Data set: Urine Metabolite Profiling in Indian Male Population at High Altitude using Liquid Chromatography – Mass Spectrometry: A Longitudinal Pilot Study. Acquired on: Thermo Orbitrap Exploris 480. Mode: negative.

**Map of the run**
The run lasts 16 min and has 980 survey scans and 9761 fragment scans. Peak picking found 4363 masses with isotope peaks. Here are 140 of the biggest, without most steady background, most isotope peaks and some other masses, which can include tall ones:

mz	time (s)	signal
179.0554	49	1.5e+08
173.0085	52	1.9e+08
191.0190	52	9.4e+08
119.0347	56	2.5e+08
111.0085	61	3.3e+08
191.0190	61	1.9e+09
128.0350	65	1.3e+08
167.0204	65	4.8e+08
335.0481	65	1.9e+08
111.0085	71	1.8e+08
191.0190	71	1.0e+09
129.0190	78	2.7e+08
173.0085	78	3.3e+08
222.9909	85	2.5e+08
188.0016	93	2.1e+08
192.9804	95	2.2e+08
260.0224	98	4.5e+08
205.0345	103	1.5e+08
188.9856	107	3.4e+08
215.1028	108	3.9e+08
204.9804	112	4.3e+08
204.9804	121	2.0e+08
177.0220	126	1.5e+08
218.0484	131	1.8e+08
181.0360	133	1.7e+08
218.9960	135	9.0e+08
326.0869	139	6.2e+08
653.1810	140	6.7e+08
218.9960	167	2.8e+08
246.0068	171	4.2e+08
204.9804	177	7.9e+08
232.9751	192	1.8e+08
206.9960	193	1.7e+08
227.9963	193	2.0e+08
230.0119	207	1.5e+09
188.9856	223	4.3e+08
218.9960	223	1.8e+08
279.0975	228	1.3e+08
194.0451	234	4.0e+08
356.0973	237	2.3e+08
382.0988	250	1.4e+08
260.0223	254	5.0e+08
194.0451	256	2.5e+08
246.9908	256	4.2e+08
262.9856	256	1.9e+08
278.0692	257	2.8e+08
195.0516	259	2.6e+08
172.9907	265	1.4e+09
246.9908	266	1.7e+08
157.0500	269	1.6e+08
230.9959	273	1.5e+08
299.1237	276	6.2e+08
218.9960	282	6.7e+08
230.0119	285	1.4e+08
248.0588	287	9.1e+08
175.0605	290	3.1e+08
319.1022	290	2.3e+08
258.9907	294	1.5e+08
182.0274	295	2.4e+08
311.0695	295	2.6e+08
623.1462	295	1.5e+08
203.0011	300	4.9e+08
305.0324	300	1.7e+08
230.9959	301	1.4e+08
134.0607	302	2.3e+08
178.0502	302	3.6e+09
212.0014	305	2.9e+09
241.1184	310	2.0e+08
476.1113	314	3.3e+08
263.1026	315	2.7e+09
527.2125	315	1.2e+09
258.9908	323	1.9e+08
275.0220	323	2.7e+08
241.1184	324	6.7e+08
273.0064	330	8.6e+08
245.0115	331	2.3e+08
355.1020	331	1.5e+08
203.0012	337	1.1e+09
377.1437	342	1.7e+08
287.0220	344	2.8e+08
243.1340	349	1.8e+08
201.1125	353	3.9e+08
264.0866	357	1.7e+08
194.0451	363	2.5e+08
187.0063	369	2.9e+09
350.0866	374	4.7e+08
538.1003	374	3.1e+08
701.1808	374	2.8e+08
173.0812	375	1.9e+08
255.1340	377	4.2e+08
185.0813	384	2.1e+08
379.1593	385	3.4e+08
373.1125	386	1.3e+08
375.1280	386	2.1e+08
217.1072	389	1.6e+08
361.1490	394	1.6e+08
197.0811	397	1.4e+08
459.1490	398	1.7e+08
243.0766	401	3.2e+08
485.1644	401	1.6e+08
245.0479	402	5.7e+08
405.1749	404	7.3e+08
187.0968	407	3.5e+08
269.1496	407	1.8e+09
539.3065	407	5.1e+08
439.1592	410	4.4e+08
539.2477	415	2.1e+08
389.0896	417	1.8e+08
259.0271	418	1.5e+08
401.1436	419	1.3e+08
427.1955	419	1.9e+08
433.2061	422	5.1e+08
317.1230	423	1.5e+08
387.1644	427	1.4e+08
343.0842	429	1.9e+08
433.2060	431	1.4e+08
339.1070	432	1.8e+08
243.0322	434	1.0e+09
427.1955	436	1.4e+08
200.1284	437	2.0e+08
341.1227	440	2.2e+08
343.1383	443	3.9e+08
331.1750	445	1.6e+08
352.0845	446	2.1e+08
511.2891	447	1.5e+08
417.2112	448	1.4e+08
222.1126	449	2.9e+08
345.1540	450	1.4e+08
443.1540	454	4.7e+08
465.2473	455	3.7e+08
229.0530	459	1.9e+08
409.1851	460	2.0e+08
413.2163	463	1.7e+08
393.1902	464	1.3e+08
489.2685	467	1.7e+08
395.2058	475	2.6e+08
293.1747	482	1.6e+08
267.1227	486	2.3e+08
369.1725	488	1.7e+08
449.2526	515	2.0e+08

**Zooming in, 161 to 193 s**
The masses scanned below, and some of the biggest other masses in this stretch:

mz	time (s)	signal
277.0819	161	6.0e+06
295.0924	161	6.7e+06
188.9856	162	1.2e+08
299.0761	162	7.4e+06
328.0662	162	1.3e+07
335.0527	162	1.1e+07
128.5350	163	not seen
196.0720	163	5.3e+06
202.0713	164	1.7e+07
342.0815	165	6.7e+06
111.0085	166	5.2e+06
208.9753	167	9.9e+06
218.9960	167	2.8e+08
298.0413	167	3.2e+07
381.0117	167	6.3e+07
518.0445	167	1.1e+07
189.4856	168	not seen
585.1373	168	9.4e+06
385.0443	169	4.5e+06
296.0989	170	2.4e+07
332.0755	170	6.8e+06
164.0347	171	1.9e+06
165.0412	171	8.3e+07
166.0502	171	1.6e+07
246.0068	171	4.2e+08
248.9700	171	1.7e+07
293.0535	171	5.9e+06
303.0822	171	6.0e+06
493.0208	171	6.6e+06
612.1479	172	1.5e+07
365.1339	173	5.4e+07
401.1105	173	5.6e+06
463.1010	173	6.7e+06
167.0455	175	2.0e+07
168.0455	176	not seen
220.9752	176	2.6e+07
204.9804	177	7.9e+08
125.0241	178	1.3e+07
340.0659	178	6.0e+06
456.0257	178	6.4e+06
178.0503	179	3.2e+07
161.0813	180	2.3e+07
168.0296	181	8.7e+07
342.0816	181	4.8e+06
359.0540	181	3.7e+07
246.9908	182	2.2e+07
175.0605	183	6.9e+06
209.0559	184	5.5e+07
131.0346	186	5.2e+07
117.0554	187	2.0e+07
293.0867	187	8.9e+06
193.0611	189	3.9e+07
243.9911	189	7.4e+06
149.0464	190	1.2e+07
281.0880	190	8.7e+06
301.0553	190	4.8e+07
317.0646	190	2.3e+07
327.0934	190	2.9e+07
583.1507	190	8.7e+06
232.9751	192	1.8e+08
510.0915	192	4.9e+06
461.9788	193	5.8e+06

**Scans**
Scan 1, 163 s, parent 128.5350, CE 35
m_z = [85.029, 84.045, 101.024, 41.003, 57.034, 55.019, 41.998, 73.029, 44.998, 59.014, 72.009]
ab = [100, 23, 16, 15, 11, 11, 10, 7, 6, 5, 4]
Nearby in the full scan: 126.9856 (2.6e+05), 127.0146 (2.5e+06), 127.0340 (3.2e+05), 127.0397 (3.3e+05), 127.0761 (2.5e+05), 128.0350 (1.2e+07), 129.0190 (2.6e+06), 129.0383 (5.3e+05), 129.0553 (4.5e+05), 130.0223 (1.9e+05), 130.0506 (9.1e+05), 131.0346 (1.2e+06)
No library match. No formula scored well.

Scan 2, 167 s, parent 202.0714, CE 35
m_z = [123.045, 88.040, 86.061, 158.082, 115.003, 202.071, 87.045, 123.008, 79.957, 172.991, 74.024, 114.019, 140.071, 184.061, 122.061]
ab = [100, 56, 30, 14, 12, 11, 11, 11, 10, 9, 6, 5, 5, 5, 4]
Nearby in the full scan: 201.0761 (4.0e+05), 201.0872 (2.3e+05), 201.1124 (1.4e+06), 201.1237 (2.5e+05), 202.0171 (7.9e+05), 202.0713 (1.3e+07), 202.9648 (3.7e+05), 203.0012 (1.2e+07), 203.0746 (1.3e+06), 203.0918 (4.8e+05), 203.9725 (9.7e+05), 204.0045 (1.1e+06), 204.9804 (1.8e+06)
[M-H]- of C8H13NO5; a weak lead is 2-(butanoylamino)butanedioic acid, CCCC(=O)NC(CC(=O)O)C(=O)O or something close to it. Estimated probability 0.50. Class: Carboxylic acids and derivatives.
Candidates for C8H13NO5 [M-H]-, with the chance of each:
2-(butanoylamino)butanedioic acid, CCCC(=O)NC(CC(=O)O)C(=O)O 0.42
something else 0.58
Peaks:
202.071 precursor
184.061 C8H10NO4- (H2O lost)
158.082 C7H12NO3- (CO2 lost)
140.071 C7H10NO2- (CH2O3 lost)
123.045 C7H7O2- (CH5NO3 lost)
122.061 C7H8NO- (CH4O4 lost)
115.003 C4H3O4- (C4H9NO lost)
114.019 C4H4NO3- (C4H8O2 lost)
88.040 C3H6NO2-
87.045 C4H7O2-
86.061 C4H8NO-
74.024 C2H4NO2-

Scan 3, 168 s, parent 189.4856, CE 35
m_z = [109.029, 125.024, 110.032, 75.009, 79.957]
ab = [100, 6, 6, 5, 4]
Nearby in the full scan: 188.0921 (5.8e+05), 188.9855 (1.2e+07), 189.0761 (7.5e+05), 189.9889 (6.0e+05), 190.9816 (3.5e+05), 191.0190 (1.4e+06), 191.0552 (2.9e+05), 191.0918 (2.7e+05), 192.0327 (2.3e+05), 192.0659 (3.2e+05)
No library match. No formula scored well.

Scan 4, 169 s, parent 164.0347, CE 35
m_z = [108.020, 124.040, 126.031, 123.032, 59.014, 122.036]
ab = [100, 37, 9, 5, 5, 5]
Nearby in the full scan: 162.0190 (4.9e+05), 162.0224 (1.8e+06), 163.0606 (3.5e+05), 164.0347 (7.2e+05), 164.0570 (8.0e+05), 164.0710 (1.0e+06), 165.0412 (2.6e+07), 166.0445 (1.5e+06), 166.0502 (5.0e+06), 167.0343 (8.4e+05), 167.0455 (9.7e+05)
Ion formula probably C8H6NO3-. Much of the strong signal is not assigned to this ion. The spectrum may be mixed.

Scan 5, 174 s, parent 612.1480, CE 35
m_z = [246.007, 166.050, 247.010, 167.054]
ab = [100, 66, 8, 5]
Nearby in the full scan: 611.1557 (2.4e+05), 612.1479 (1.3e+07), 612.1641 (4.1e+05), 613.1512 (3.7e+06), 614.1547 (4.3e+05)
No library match. No formula scored well.

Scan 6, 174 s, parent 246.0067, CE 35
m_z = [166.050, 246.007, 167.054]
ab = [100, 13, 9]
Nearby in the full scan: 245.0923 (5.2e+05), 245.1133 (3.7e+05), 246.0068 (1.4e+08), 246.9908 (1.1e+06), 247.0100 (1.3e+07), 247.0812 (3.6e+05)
C8H8NO6S-; most likely C8H9NO6S as [M-H]-. No structure assigned. Estimated probability 1.00. Class: Organic sulfuric acids and derivatives.
Peaks:
246.007 precursor
166.050 C8H8NO3- (SO3 lost)

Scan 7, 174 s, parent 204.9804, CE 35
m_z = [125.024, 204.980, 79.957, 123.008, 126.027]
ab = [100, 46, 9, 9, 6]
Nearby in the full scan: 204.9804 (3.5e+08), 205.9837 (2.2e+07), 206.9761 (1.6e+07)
C6H5O6S-; most likely C6H6O6S as [M-H]-. No structure assigned. Estimated probability 1.00. Class: Organic sulfuric acids and derivatives.
Candidates for C6H6O6S [M-H]-, with the chance of each:
Pyrogallol-2-O-sulfate, O=S(=O)(O)Oc1c(O)cccc1O 0.06
4-hydroxycatechol sulfate, O=S(=O)(O)Oc1cc(O)ccc1O 0.06
Pyrogallol-1-O-sulphate, O=S(=O)(O)Oc1cccc(O)c1O 0.04
(3,4-dihydroxyphenyl) hydrogen sulfate, O=S(=O)(O)Oc1ccc(O)c(O)c1 (in silico) 0.04
something else 0.80
Peaks:
204.980 precursor
125.024 C6H5O3- (SO3 lost)

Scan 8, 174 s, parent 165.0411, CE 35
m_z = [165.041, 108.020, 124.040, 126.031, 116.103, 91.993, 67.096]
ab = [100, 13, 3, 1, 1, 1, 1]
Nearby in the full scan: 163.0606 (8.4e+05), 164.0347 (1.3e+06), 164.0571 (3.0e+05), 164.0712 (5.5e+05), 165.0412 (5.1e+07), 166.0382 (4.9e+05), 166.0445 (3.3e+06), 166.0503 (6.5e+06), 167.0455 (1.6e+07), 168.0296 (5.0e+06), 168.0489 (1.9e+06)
Composition C6H5N4O2-; not identified further. Estimated probability 1.00.
Peaks:
165.041 precursor
126.031 C4H4N3O2- (C2HN lost)
108.020 C4H2N3O- (C2H3NO lost)

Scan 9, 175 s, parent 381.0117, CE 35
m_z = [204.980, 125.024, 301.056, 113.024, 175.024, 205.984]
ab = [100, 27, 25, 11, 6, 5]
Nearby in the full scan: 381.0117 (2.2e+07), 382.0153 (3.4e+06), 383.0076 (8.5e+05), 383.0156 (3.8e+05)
C12H13O12S-; most likely C12H14O12S as [M-H]-. No structure assigned. Estimated probability 0.99. Class: Organooxygen compounds.
Peaks:
301.056 C12H13O9- (SO3 lost)
204.980 C6H5O6S-
175.024 C6H7O6-
125.024 C6H5O3-
113.024 C5H5O3-

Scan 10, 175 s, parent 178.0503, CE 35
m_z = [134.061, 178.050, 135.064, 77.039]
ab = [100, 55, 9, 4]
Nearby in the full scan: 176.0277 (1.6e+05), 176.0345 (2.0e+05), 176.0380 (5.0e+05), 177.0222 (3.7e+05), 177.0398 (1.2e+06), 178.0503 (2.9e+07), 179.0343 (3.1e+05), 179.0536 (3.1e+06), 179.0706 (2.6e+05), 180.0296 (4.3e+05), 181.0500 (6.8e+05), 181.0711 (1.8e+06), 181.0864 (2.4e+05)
Composition C9H8NO3-; not identified further. Estimated probability 1.00.
Peaks:
178.050 precursor
134.061 C8H8NO- (CO2 lost)
77.039 C6H5-

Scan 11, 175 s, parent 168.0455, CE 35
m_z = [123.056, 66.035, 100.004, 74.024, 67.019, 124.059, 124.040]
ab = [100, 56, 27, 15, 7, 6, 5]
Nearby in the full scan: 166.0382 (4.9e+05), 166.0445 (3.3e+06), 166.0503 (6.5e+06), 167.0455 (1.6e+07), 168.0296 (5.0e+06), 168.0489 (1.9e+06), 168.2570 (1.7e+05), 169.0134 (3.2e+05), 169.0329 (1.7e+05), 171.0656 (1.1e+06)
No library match. No formula scored well. By mass alone: 74.024 C2H4NO2-.

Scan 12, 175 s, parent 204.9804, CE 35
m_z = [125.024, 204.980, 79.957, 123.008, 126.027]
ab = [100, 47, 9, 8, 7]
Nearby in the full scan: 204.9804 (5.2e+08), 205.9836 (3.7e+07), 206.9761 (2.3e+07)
C6H5O6S-; most likely C6H6O6S as [M-H]-. No structure assigned. Estimated probability 1.00. Class: Organic sulfuric acids and derivatives.
Candidates for C6H6O6S [M-H]-, with the chance of each:
Pyrogallol-2-O-sulfate, O=S(=O)(O)Oc1c(O)cccc1O 0.06
4-hydroxycatechol sulfate, O=S(=O)(O)Oc1cc(O)ccc1O 0.06
Pyrogallol-1-O-sulphate, O=S(=O)(O)Oc1cccc(O)c1O 0.04
(3,4-dihydroxyphenyl) hydrogen sulfate, O=S(=O)(O)Oc1ccc(O)c(O)c1 (in silico) 0.04
something else 0.80
Peaks:
204.980 precursor
125.024 C6H5O3- (SO3 lost)

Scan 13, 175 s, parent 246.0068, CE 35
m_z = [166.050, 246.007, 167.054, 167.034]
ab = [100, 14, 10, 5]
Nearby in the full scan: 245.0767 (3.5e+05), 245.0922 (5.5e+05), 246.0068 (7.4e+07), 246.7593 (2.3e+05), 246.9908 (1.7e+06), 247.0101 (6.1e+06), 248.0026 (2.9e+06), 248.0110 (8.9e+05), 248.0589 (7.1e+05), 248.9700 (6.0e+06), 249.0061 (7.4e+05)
C8H8NO6S-; most likely C8H9NO6S as [M-H]-. No structure assigned. Estimated probability 1.00. Class: Organic sulfuric acids and derivatives.
Peaks:
246.007 precursor
167.034 C8H7O4- (HNO2S lost)
166.050 C8H8NO3- (SO3 lost)

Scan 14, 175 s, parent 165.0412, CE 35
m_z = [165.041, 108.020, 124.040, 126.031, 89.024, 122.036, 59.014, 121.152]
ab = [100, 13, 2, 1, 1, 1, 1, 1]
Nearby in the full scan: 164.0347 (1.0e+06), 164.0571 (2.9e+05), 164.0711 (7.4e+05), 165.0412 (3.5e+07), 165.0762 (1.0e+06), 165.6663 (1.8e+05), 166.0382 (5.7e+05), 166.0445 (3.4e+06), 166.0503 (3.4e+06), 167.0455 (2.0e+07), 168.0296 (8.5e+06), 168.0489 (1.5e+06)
Composition C6H5N4O2-; not identified further. Estimated probability 1.00.
Peaks:
165.041 precursor
126.031 C4H4N3O2- (C2HN lost)
122.036 C5H4N3O- (HNCO lost)
108.020 C4H2N3O- (C2H3NO lost)
59.014 C2H3O2-

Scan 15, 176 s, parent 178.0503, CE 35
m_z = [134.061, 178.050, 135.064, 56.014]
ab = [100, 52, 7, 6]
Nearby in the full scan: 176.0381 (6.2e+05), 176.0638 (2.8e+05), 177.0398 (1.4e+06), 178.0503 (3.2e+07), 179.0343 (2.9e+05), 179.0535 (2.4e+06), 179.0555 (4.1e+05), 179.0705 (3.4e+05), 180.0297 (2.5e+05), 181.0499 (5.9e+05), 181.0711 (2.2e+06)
Composition C9H8NO3-; not identified further. Estimated probability 1.00.
Peaks:
178.050 precursor
134.061 C8H8NO- (CO2 lost)
56.014 C2H2NO-

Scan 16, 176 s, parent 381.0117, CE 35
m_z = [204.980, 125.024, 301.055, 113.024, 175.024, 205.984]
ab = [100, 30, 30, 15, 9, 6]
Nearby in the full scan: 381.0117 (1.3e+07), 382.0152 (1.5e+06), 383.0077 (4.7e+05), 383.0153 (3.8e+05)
C12H13O12S-; most likely C12H14O12S as [M-H]-. No structure assigned. Estimated probability 0.99. Class: Organooxygen compounds.
Peaks:
301.055 C12H13O9- (SO3 lost)
204.980 C6H5O6S-
175.024 C6H7O6-
125.024 C6H5O3-
113.024 C5H5O3-

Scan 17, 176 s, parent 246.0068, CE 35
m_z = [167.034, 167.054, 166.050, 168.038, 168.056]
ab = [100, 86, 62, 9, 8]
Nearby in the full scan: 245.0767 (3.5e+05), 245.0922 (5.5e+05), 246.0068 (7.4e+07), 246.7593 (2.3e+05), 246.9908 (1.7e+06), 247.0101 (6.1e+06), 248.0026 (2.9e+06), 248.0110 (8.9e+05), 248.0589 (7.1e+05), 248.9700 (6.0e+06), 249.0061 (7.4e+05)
C8H8NO6S-; most likely C8H9NO6S as [M-H]-. No structure assigned. Estimated probability 0.90. Class: Organic sulfuric acids and derivatives.
Candidates for C8H9NO6S [M-H]-, with the chance of each:
(5-acetamido-2-hydroxyphenyl) hydrogen sulfate, CC(=O)Nc1ccc(O)c(OS(=O)(=O)O)c1 0.10
something else 0.90
Peaks:
167.034 C8H7O4- (HNO2S lost)
166.050 C8H8NO3- (SO3 lost)

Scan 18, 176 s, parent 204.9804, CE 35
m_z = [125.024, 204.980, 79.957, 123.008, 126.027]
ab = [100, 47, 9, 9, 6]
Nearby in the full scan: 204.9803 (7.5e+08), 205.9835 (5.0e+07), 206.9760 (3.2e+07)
C6H5O6S-; most likely C6H6O6S as [M-H]-. No structure assigned. Estimated probability 1.00. Class: Organic sulfuric acids and derivatives.
Candidates for C6H6O6S [M-H]-, with the chance of each:
Pyrogallol-2-O-sulfate, O=S(=O)(O)Oc1c(O)cccc1O 0.06
4-hydroxycatechol sulfate, O=S(=O)(O)Oc1cc(O)ccc1O 0.06
Pyrogallol-1-O-sulphate, O=S(=O)(O)Oc1cccc(O)c1O 0.04
(3,4-dihydroxyphenyl) hydrogen sulfate, O=S(=O)(O)Oc1ccc(O)c(O)c1 (in silico) 0.04
something else 0.80
Peaks:
204.980 precursor
125.024 C6H5O3- (SO3 lost)

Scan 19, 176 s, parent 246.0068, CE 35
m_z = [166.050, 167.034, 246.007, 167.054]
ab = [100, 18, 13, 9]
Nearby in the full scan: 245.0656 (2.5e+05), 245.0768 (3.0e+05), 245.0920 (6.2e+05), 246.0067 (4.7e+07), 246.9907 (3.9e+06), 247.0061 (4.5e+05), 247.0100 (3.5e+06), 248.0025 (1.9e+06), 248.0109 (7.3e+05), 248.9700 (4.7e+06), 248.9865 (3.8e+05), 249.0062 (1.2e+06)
C8H8NO6S-; most likely C8H9NO6S as [M-H]-. No structure assigned. Estimated probability 0.98.
Peaks:
246.007 precursor
167.034 C8H7O4- (HNO2S lost)
166.050 C8H8NO3- (SO3 lost)

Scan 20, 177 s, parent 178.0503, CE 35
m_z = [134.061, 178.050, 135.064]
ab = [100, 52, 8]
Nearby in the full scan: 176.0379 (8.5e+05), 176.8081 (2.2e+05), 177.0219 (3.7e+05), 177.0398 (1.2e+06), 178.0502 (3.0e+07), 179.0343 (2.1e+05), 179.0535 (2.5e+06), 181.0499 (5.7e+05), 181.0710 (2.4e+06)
Composition C9H8NO3-; not identified further. Estimated probability 1.00.
Peaks:
178.050 precursor
134.061 C8H8NO- (CO2 lost)

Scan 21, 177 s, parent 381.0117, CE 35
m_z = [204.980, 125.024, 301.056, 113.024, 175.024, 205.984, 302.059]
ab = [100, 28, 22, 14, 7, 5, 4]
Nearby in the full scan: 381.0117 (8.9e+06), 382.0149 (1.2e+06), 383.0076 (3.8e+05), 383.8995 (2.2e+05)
C12H13O12S-; most likely C12H14O12S as [M-H]-. No structure assigned. Estimated probability 0.99. Class: Organooxygen compounds.
Peaks:
301.056 C12H13O9- (SO3 lost)
204.980 C6H5O6S-
175.024 C6H7O6-
125.024 C6H5O3-
113.024 C5H5O3-

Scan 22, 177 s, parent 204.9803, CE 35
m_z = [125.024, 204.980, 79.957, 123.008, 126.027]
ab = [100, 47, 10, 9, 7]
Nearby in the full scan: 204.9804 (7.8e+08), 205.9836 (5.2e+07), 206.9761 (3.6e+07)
C6H5O6S-; most likely C6H6O6S as [M-H]-. No structure assigned. Estimated probability 1.00. Class: Organic sulfuric acids and derivatives.
Candidates for C6H6O6S [M-H]-, with the chance of each:
Pyrogallol-2-O-sulfate, O=S(=O)(O)Oc1c(O)cccc1O 0.06
4-hydroxycatechol sulfate, O=S(=O)(O)Oc1cc(O)ccc1O 0.06
Pyrogallol-1-O-sulphate, O=S(=O)(O)Oc1cccc(O)c1O 0.04
(3,4-dihydroxyphenyl) hydrogen sulfate, O=S(=O)(O)Oc1ccc(O)c(O)c1 (in silico) 0.04
something else 0.80
Peaks:
204.980 precursor
125.024 C6H5O3- (SO3 lost)

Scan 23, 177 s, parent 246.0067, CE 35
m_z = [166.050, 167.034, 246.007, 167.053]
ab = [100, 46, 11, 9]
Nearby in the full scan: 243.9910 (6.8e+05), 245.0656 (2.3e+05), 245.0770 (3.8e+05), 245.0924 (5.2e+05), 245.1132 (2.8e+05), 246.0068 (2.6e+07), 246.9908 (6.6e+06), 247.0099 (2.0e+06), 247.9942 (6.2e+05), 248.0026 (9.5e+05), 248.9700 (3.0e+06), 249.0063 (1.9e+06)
C8H8NO6S-; most likely C8H9NO6S as [M-H]-. No structure assigned. Estimated probability 0.98.
Peaks:
246.007 precursor
167.034 C8H7O4- (HNO2S lost)
166.050 C8H8NO3- (SO3 lost)

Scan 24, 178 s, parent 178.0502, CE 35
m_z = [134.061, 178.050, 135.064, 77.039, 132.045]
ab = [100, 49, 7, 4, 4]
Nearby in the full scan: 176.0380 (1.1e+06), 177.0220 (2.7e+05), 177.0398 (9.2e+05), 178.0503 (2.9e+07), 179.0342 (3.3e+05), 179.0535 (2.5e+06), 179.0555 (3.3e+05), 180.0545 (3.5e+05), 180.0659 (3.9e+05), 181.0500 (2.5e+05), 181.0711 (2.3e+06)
Composition C9H8NO3-; not identified further. Estimated probability 1.00.
Peaks:
178.050 precursor
134.061 C8H8NO- (CO2 lost)
132.045 C8H6NO- (CH2O2 lost)
77.039 C6H5-

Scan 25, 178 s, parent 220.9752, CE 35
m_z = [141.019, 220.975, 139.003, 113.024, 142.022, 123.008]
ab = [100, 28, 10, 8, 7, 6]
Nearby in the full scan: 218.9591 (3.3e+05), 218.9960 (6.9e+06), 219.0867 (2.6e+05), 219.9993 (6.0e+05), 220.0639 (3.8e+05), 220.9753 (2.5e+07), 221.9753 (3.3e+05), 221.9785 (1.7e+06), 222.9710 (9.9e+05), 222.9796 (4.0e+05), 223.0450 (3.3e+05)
C6H5O7S-; most likely C6H6O7S as [M-H]-. No structure assigned. Estimated probability 0.99. Class: Organic sulfuric acids and derivatives.
Candidates for C6H6O7S [M-H]-, with the chance of each:
O=S(=O)(O)Oc1cc(O)c(O)c(O)c1 (in silico) 0.06
O=S(=O)(O)Oc1ccc(O)c(O)c1O (in silico) 0.06
something else 0.88
Peaks:
220.975 precursor
141.019 C6H5O4- (SO3 lost)
113.024 C5H5O3-

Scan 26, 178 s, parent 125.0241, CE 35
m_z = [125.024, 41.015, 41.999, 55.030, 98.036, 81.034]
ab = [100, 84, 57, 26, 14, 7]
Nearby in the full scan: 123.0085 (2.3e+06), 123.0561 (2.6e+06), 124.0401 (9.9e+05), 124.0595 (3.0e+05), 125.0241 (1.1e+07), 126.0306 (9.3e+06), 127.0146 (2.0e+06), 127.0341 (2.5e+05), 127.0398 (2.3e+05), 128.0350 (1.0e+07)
Composition C6H5O3-; not identified further. May be an in-source fragment. Much of the strong signal is not assigned to this ion.

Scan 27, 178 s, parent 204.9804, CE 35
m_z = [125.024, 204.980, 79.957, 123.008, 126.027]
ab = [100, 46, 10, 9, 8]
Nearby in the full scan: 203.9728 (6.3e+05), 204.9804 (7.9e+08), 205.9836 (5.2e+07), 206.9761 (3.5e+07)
C6H5O6S-; most likely C6H6O6S as [M-H]-. No structure assigned. Estimated probability 1.00. Class: Organic sulfuric acids and derivatives.
Candidates for C6H6O6S [M-H]-, with the chance of each:
Pyrogallol-2-O-sulfate, O=S(=O)(O)Oc1c(O)cccc1O 0.06
4-hydroxycatechol sulfate, O=S(=O)(O)Oc1cc(O)ccc1O 0.06
Pyrogallol-1-O-sulphate, O=S(=O)(O)Oc1cccc(O)c1O 0.04
(3,4-dihydroxyphenyl) hydrogen sulfate, O=S(=O)(O)Oc1ccc(O)c(O)c1 (in silico) 0.04
something else 0.80
Peaks:
204.980 precursor
125.024 C6H5O3- (SO3 lost)

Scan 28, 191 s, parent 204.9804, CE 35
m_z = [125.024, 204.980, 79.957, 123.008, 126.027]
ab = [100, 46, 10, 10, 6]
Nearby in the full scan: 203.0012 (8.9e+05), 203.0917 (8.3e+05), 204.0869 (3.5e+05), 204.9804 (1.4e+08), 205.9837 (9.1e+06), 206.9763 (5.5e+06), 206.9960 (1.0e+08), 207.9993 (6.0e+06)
C6H5O6S-; most likely C6H6O6S as [M-H]-. No structure assigned. Estimated probability 1.00. Class: Organic sulfuric acids and derivatives.
Candidates for C6H6O6S [M-H]-, with the chance of each:
Pyrogallol-2-O-sulfate, O=S(=O)(O)Oc1c(O)cccc1O 0.06
4-hydroxycatechol sulfate, O=S(=O)(O)Oc1cc(O)ccc1O 0.06
Pyrogallol-1-O-sulphate, O=S(=O)(O)Oc1cccc(O)c1O 0.04
(3,4-dihydroxyphenyl) hydrogen sulfate, O=S(=O)(O)Oc1ccc(O)c(O)c1 (in silico) 0.04
something else 0.80
Peaks:
204.980 precursor
125.024 C6H5O3- (SO3 lost)

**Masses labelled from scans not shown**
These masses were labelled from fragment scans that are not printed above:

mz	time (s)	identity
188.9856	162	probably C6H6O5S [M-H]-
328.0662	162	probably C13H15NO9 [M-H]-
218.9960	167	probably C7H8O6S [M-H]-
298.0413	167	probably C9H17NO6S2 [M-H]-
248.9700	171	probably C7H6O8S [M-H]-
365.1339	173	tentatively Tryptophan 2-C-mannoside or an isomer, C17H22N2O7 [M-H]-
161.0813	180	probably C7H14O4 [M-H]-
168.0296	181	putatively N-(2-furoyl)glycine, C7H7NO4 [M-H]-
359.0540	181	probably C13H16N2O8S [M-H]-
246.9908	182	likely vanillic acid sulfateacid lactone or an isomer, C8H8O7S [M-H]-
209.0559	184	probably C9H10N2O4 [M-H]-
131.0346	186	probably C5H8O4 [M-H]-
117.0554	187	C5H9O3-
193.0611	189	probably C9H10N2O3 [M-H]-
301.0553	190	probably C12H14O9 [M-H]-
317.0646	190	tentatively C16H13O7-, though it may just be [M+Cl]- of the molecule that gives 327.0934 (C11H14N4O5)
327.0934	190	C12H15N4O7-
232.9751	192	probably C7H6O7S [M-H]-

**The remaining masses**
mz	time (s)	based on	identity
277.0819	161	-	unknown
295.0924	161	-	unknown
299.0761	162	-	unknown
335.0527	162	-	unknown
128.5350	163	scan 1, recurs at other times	unknown (perhaps background, or a peak's tail)
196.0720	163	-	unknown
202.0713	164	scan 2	tentatively 2-(butanoylamino)butanedioic acid or an isomer, C8H13NO5 [M-H]-
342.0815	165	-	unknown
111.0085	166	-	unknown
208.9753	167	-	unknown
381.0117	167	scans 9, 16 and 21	probably C12H14O12S [M-H]-
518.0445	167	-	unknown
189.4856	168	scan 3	unknown
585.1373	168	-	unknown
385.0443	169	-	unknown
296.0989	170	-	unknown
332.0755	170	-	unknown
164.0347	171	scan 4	tentatively C8H6NO3- (the spectrum may be mixed)
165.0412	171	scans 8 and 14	C6H5N4O2-
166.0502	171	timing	probably an in-source fragment of the molecule that gives 246.0068 (C8H9NO6S)
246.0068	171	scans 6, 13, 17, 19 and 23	probably C8H9NO6S [M-H]-
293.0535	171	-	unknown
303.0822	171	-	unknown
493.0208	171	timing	probably [2M-H]- of the molecule that gives 246.0068 (C8H9NO6S)
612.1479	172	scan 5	unknown
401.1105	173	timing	probably [M+Cl]- of the molecule that gives 365.1339 (tentatively Tryptophan 2-C-mannoside or an isomer)
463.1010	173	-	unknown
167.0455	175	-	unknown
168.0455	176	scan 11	unknown
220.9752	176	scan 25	probably C6H6O7S [M-H]-
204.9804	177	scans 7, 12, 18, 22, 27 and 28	probably C6H6O6S [M-H]-
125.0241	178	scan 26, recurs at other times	probably C6H5O3- (the spectrum may be mixed) (perhaps background, or a peak's tail)
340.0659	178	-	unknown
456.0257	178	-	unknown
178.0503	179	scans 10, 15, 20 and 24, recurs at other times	C9H8NO3- (perhaps background, or a peak's tail)
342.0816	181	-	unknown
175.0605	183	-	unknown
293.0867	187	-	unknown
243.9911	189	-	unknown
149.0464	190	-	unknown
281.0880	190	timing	probably [M-H]- of the molecule that gives 327.0934 (C11H14N4O5)
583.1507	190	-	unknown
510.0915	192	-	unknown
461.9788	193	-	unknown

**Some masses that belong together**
- At 171 s, 3 masses probably come from one molecule, C8H9NO6S: 246.0068 [M-H]-, 493.0208 [2M-H]- and 166.0502 fragment.
- At 173 s, 2 masses probably come from one molecule, tentatively Tryptophan 2-C-mannoside or an isomer (C17H22N2O7): 365.1339 [M-H]- and 401.1105 [M+Cl]-.
- At 190 s, 2 masses probably come from one molecule, C11H14N4O5: 327.0934 [M+HCOO]- and 281.0880 [M-H]-.